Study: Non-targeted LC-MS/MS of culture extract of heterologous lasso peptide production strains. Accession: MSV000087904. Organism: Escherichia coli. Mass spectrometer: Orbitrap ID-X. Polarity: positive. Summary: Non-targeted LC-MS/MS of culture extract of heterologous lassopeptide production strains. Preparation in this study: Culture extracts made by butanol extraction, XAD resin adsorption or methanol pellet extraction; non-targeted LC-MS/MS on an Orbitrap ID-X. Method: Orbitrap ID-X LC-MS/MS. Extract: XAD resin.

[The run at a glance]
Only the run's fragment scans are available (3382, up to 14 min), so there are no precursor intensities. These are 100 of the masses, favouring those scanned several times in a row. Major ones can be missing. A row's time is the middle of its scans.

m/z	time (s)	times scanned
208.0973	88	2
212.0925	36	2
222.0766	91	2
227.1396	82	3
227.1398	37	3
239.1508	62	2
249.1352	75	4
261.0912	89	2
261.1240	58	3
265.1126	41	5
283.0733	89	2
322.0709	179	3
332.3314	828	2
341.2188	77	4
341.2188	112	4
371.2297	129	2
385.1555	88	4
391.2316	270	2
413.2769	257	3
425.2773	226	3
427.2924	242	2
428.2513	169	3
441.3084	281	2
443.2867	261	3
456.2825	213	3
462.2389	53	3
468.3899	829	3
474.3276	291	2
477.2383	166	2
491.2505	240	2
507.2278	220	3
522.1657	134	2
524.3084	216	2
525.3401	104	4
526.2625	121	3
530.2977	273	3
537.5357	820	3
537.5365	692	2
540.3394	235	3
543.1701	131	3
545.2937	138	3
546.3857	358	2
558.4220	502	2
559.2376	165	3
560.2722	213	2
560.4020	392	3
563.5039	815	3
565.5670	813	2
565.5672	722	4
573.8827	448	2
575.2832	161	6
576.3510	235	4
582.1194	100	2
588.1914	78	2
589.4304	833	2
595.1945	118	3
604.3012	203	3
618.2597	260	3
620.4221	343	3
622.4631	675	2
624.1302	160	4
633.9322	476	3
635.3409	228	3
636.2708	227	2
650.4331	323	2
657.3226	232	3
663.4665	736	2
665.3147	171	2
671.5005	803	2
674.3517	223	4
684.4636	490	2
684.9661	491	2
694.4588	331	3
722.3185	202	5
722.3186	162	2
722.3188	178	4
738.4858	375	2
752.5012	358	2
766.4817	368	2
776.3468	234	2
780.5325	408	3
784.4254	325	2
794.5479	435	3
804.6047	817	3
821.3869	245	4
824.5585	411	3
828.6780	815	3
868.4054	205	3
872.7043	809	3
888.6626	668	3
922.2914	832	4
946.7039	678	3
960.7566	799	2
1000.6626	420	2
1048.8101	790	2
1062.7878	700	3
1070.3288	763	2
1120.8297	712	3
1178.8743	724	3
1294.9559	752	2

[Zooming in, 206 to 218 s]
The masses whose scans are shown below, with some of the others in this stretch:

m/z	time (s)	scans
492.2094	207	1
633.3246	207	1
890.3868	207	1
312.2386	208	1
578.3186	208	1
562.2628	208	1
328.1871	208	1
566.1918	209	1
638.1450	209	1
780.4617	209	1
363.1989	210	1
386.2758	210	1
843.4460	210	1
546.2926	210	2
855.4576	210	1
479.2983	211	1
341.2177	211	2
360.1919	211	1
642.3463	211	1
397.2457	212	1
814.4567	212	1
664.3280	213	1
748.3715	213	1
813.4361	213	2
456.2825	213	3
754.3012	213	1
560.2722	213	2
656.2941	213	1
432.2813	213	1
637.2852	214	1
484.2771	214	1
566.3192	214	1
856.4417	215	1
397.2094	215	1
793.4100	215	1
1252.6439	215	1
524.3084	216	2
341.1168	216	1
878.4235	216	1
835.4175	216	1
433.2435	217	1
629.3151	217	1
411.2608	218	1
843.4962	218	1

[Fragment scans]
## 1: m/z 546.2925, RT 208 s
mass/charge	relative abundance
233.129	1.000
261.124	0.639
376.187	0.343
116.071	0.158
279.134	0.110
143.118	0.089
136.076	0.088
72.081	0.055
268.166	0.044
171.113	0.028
[M+H]+ of C27H39N5O7; a weak lead is CC(N)C(=O)NC(C(=O)N1CCCC1C(=O)NC(Cc1ccc(O)cc1)C(=O)N1CCCC1C(=O)O)C(C)C or something close to it. Class: Polypeptides.

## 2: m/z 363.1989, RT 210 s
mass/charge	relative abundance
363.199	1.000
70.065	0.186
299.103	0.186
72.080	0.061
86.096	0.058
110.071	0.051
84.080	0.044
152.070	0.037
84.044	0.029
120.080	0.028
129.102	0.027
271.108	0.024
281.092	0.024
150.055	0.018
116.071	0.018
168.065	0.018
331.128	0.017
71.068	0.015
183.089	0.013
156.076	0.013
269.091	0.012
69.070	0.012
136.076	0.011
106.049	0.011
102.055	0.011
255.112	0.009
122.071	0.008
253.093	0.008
Low-mass fragments fit 110.071 C5H8N3+, 86.096 C5H12N+, 84.080 C5H10N+, 72.080 C4H10N+, 70.065 C4H8N+.

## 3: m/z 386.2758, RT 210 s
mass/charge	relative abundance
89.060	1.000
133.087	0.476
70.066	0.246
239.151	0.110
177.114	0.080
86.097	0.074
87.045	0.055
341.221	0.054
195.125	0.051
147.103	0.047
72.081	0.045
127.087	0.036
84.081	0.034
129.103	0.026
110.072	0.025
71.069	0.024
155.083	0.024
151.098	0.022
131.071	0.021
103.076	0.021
Peaks explained: 89.060 C4H9O2+, 87.045 C4H7O2+. Ion formula probably C17H40NO8+.

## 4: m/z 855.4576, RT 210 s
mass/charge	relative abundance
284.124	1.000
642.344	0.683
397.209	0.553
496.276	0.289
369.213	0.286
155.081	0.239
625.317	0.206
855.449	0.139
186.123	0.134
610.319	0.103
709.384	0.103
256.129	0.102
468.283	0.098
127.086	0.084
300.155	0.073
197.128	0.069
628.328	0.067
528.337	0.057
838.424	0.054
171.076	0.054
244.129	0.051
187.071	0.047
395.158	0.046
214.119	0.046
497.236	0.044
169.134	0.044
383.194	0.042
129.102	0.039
Ion C37H63N10O13+, likely [M+H]+ of C37H62N10O13; structure open.

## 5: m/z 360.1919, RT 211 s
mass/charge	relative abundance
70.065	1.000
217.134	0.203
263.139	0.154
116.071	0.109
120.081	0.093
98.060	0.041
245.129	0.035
Fragment formulas: 263.139 C14H19N2O3+, 217.134 C13H17N2O+, 70.065 C4H8N+. Likely Pro-Pro-Phe, O=C(O)C(Cc1ccccc1)NC(=O)C1CCCN1C(=O)C1CCCN1 or a close isomer (C19H25N3O4, [M+H]+). Class: Polypeptides.

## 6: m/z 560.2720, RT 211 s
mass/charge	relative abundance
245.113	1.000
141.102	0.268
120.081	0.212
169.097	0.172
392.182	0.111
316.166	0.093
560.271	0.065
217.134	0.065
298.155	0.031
Assigned product ions: 245.113 C10H17N2O5+, 141.102 C7H13N2O+, 120.081 C8H10N+. Likely CC(N)C(=O)N1CCCC1C(=O)NC(Cc1ccccc1)C(=O)N1CCCC1C(=O)NC(CCC(=O)O)C(=O)O or a close isomer (C27H37N5O8, [M+H]+). Class: Polypeptides.

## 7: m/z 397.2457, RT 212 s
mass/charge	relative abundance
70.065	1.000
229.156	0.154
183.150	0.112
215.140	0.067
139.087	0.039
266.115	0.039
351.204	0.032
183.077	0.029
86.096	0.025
Ion C19H33N4O5+, likely [M+H]+ of C19H32N4O5; structure open.

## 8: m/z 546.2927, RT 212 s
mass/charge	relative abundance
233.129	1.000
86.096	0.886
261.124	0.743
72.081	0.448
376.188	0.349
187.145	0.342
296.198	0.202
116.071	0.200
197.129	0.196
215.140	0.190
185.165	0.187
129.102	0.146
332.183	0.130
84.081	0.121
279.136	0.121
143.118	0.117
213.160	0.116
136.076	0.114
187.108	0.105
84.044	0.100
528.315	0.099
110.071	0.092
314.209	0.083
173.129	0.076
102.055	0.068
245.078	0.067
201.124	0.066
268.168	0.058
Peaks explained: 261.124 C14H17N2O3+, 233.129 C13H17N2O2+, 187.145 C9H19N2O2+, 116.071 C5H10NO2+, 86.096 C5H12N+, 72.081 C4H10N+. [M+H]+ of C27H39N5O7; a weak lead is CC(N)C(=O)NC(C(=O)N1CCCC1C(=O)NC(Cc1ccc(O)cc1)C(=O)N1CCCC1C(=O)O)C(C)C or something close to it. Class: Polypeptides.

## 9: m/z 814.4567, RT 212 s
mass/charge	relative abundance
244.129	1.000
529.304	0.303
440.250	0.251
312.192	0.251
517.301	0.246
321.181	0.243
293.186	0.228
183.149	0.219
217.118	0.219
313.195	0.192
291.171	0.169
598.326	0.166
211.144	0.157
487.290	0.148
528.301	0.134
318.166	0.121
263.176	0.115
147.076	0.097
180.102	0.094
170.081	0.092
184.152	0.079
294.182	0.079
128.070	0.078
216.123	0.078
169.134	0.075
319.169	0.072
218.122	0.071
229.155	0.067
Low-mass fragments fit 170.081 C8H12NO3+, 169.134 C9H17N2O+, 147.076 C5H11N2O3+, 128.070 C6H10NO2+.

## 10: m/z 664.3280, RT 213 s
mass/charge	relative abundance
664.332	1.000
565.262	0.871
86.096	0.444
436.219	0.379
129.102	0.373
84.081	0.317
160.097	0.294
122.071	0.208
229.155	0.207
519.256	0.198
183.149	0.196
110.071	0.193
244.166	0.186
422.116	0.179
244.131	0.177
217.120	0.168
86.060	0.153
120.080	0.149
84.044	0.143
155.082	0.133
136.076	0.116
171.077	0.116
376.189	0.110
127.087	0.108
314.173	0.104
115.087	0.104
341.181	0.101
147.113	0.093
Low-mass fragments fit 160.097 C7H14NO3+, 129.102 C6H13N2O+, 122.071 C6H8N3+, 86.096 C5H12N+, 84.081 C5H10N+.

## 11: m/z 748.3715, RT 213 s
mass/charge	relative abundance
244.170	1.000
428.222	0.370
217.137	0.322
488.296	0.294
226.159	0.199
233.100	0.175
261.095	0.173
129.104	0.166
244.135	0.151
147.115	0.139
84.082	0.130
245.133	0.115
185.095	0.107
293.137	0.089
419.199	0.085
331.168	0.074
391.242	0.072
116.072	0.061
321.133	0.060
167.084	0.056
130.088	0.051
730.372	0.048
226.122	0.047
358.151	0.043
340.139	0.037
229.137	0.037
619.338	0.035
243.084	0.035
Likely CSCCC(NC(=O)C(N)CCC(=O)O)C(=O)N1CCCC1C(=O)NC(Cc1ccccc1)C(=O)N1CCCC1C(=O)NC(CCCCN)C(=O)O or a close isomer (C35H53N7O9S, [M+H]+). Class: Polypeptides. This scan alone may not settle the call.

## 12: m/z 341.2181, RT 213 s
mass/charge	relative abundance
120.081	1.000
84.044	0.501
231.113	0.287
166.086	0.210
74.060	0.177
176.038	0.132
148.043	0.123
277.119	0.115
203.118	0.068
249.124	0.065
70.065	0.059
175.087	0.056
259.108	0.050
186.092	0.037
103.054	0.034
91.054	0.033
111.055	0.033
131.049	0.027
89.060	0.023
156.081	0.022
Low-mass fragments fit 120.081 C8H10N+, 84.044 C4H6NO+, 74.060 C3H8NO+, 70.065 C4H8N+.

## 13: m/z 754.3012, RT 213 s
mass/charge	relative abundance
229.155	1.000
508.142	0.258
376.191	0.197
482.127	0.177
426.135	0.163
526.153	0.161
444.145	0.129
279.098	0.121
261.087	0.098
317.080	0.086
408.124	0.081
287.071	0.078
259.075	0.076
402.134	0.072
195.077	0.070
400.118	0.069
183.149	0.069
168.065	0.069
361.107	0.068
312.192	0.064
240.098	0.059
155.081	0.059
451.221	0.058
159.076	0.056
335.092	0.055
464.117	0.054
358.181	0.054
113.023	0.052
Low-mass fragments fit 159.076 C6H11N2O3+, 155.081 C7H11N2O2+, 113.023 C5H5O3+.

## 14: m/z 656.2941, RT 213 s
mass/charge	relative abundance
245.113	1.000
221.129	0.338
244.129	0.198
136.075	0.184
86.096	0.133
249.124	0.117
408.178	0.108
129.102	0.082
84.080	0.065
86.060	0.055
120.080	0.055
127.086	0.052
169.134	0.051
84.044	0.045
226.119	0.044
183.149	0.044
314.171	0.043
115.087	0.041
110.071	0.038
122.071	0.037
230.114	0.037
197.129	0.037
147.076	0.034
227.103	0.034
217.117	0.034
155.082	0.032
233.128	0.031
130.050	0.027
Low-mass fragments fit 127.086 C6H11N2O+, 120.080 C8H10N+, 86.096 C5H12N+, 86.060 C4H8NO+, 84.080 C5H10N+.

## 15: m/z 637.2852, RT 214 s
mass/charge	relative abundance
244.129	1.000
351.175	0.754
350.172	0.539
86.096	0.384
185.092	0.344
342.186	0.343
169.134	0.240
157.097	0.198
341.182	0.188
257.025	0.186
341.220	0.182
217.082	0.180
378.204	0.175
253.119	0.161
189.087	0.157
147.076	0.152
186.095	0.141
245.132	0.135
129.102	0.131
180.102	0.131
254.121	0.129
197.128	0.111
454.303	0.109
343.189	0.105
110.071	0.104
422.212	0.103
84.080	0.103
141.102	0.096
Ion C28H41N6O11+, likely [M+H]+ of C28H40N6O11; structure open. Class: Polypeptides. This scan alone may not settle the call.

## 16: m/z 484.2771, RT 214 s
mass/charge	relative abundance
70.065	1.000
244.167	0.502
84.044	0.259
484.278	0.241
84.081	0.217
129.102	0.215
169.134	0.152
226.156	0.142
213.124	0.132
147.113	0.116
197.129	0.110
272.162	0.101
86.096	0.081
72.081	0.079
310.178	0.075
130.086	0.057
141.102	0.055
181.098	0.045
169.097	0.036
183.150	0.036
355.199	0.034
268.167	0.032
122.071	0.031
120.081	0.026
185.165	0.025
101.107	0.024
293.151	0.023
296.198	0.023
Low-mass fragments fit 169.134 C9H17N2O+, 129.102 C6H13N2O+, 84.081 C5H10N+, 84.044 C4H6NO+, 70.065 C4H8N+. Tentative formulas, best first: C22H38N5O7+ 0.35.

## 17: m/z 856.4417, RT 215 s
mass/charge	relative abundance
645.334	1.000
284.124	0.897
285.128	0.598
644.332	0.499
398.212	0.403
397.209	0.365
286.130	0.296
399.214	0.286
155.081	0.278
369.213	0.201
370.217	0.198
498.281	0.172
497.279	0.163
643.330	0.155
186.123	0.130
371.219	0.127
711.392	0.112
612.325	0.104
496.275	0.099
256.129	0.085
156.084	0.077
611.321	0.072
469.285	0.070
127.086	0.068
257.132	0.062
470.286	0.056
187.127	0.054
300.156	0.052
Ion C37H62N9O14+, likely [M+H]+ of C37H61N9O14; structure open. Class: Carboxylic acids and derivatives. This scan alone may not settle the call.

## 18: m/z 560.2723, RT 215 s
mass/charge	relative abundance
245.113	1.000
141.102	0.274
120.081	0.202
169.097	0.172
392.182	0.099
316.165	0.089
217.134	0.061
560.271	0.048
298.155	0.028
Likely CC(N)C(=O)N1CCCC1C(=O)NC(Cc1ccccc1)C(=O)N1CCCC1C(=O)NC(CCC(=O)O)C(=O)O or a close isomer (C27H37N5O8, [M+H]+). Class: Polypeptides.

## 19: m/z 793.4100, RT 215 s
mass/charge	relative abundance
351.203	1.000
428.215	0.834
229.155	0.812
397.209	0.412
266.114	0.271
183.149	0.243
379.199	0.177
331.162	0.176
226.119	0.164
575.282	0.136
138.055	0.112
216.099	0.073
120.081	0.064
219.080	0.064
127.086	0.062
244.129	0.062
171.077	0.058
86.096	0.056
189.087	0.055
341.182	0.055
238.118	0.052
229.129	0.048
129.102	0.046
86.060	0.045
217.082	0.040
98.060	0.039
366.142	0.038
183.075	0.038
Ion formula probably C36H57N8O12+. This scan alone may not settle the call.
Ranked candidates for C18H28N4O6 [2M+H]+:
- CCC(C)C(NC(=O)C1CCCN1C(=O)CNC(=O)C1CCC(=O)N1)C(=O)O (in silico) 16%
- CC(C)CC(NC(=O)C1CCCN1C(=O)CNC(=O)C1CCC(=O)N1)C(=O)O (in silico) 3%
- none of these 81%

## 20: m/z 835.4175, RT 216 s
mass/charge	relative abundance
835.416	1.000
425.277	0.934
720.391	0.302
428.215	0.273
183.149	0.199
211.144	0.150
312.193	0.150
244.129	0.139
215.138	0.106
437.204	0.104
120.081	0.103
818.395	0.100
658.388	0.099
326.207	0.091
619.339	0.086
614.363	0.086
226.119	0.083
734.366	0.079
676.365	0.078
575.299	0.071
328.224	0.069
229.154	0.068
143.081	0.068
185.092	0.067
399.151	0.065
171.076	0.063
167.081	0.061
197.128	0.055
Ion C36H60N8NaO13+, likely [M+Na]+ of C36H60N8O13; structure open. This ion alone may not settle the call.

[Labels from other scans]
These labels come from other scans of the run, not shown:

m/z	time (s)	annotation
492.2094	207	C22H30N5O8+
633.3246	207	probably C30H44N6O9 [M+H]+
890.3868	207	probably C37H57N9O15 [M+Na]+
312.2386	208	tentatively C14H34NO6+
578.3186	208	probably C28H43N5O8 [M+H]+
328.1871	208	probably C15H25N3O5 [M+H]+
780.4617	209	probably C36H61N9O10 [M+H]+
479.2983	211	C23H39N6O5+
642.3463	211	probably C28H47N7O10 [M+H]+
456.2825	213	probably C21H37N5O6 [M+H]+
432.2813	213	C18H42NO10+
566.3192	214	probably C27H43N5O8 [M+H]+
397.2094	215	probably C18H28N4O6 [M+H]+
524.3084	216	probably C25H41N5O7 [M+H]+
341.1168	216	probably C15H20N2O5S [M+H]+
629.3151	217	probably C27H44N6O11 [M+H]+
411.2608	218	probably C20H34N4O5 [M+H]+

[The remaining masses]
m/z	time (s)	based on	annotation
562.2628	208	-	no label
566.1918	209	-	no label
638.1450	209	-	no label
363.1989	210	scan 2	no label
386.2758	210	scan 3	tentatively C17H40NO8+
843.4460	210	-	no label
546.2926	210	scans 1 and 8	tentatively CC(N)C(=O)NC(C(=O)N1CCCC1C(=O)NC(Cc1ccc(O)cc1)C(=O)N1CCCC1C(=O)O)C(C)C or an isomer, C27H39N5O7 [M+H]+
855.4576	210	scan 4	probably C37H62N10O13 [M+H]+
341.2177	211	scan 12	no label
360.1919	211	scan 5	likely Pro-Pro-Phe or an isomer, C19H25N3O4 [M+H]+
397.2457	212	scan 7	probably C19H32N4O5 [M+H]+
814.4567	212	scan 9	no label
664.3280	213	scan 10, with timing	probably [M+Na]+ of the molecule that gives 642.3463 (C28H47N7O10)
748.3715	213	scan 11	likely CSCCC(NC(=O)C(N)CCC(=O)O)C(=O)N1CCCC1C(=O)NC(Cc1ccccc1)C(=O)N1CCCC1C(=O)NC(CCCCN)C(=O)O or an isomer, C35H53N7O9S [M+H]+
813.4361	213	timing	probably [M+H]+ of the molecule that gives 835.4175 (C36H60N8O13)
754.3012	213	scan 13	no label
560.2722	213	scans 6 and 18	likely CC(N)C(=O)N1CCCC1C(=O)NC(Cc1ccccc1)C(=O)N1CCCC1C(=O)NC(CCC(=O)O)C(=O)O or an isomer, C27H37N5O8 [M+H]+
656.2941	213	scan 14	no label
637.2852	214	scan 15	probably C28H40N6O11 [M+H]+
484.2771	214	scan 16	no label
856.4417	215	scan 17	probably C37H61N9O14 [M+H]+
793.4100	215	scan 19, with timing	probably [2M+H]+ of the molecule that gives 397.2094 (C18H28N4O6)
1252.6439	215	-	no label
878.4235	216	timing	probably [M+Na]+ of the molecule that gives 856.4417 (C37H61N9O14)
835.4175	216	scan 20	probably C36H60N8O13 [M+Na]+
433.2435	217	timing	probably [M+Na]+ of the molecule that gives 411.2608 (C20H34N4O5)
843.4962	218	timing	probably [2M+Na]+ of the molecule that gives 411.2608 (C20H34N4O5)

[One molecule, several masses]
- At 211 s, 2 masses probably come from one molecule, C28H47N7O10: 642.3463 [M+H]+ and 664.3280 [M+Na]+.
- At 215 s, 2 masses probably come from one molecule, C37H61N9O14: 856.4417 [M+H]+ and 878.4235 [M+Na]+.
- At 215 s, 2 masses probably come from one molecule, C18H28N4O6: 397.2094 [M+H]+ and 793.4100 [2M+H]+.
- At 216 s, 2 masses probably come from one molecule, C36H60N8O13: 835.4175 [M+Na]+ and 813.4361 [M+H]+.
- At 218 s, 3 masses probably come from one molecule, C20H34N4O5: 411.2608 [M+H]+, 433.2435 [M+Na]+ and 843.4962 [2M+Na]+.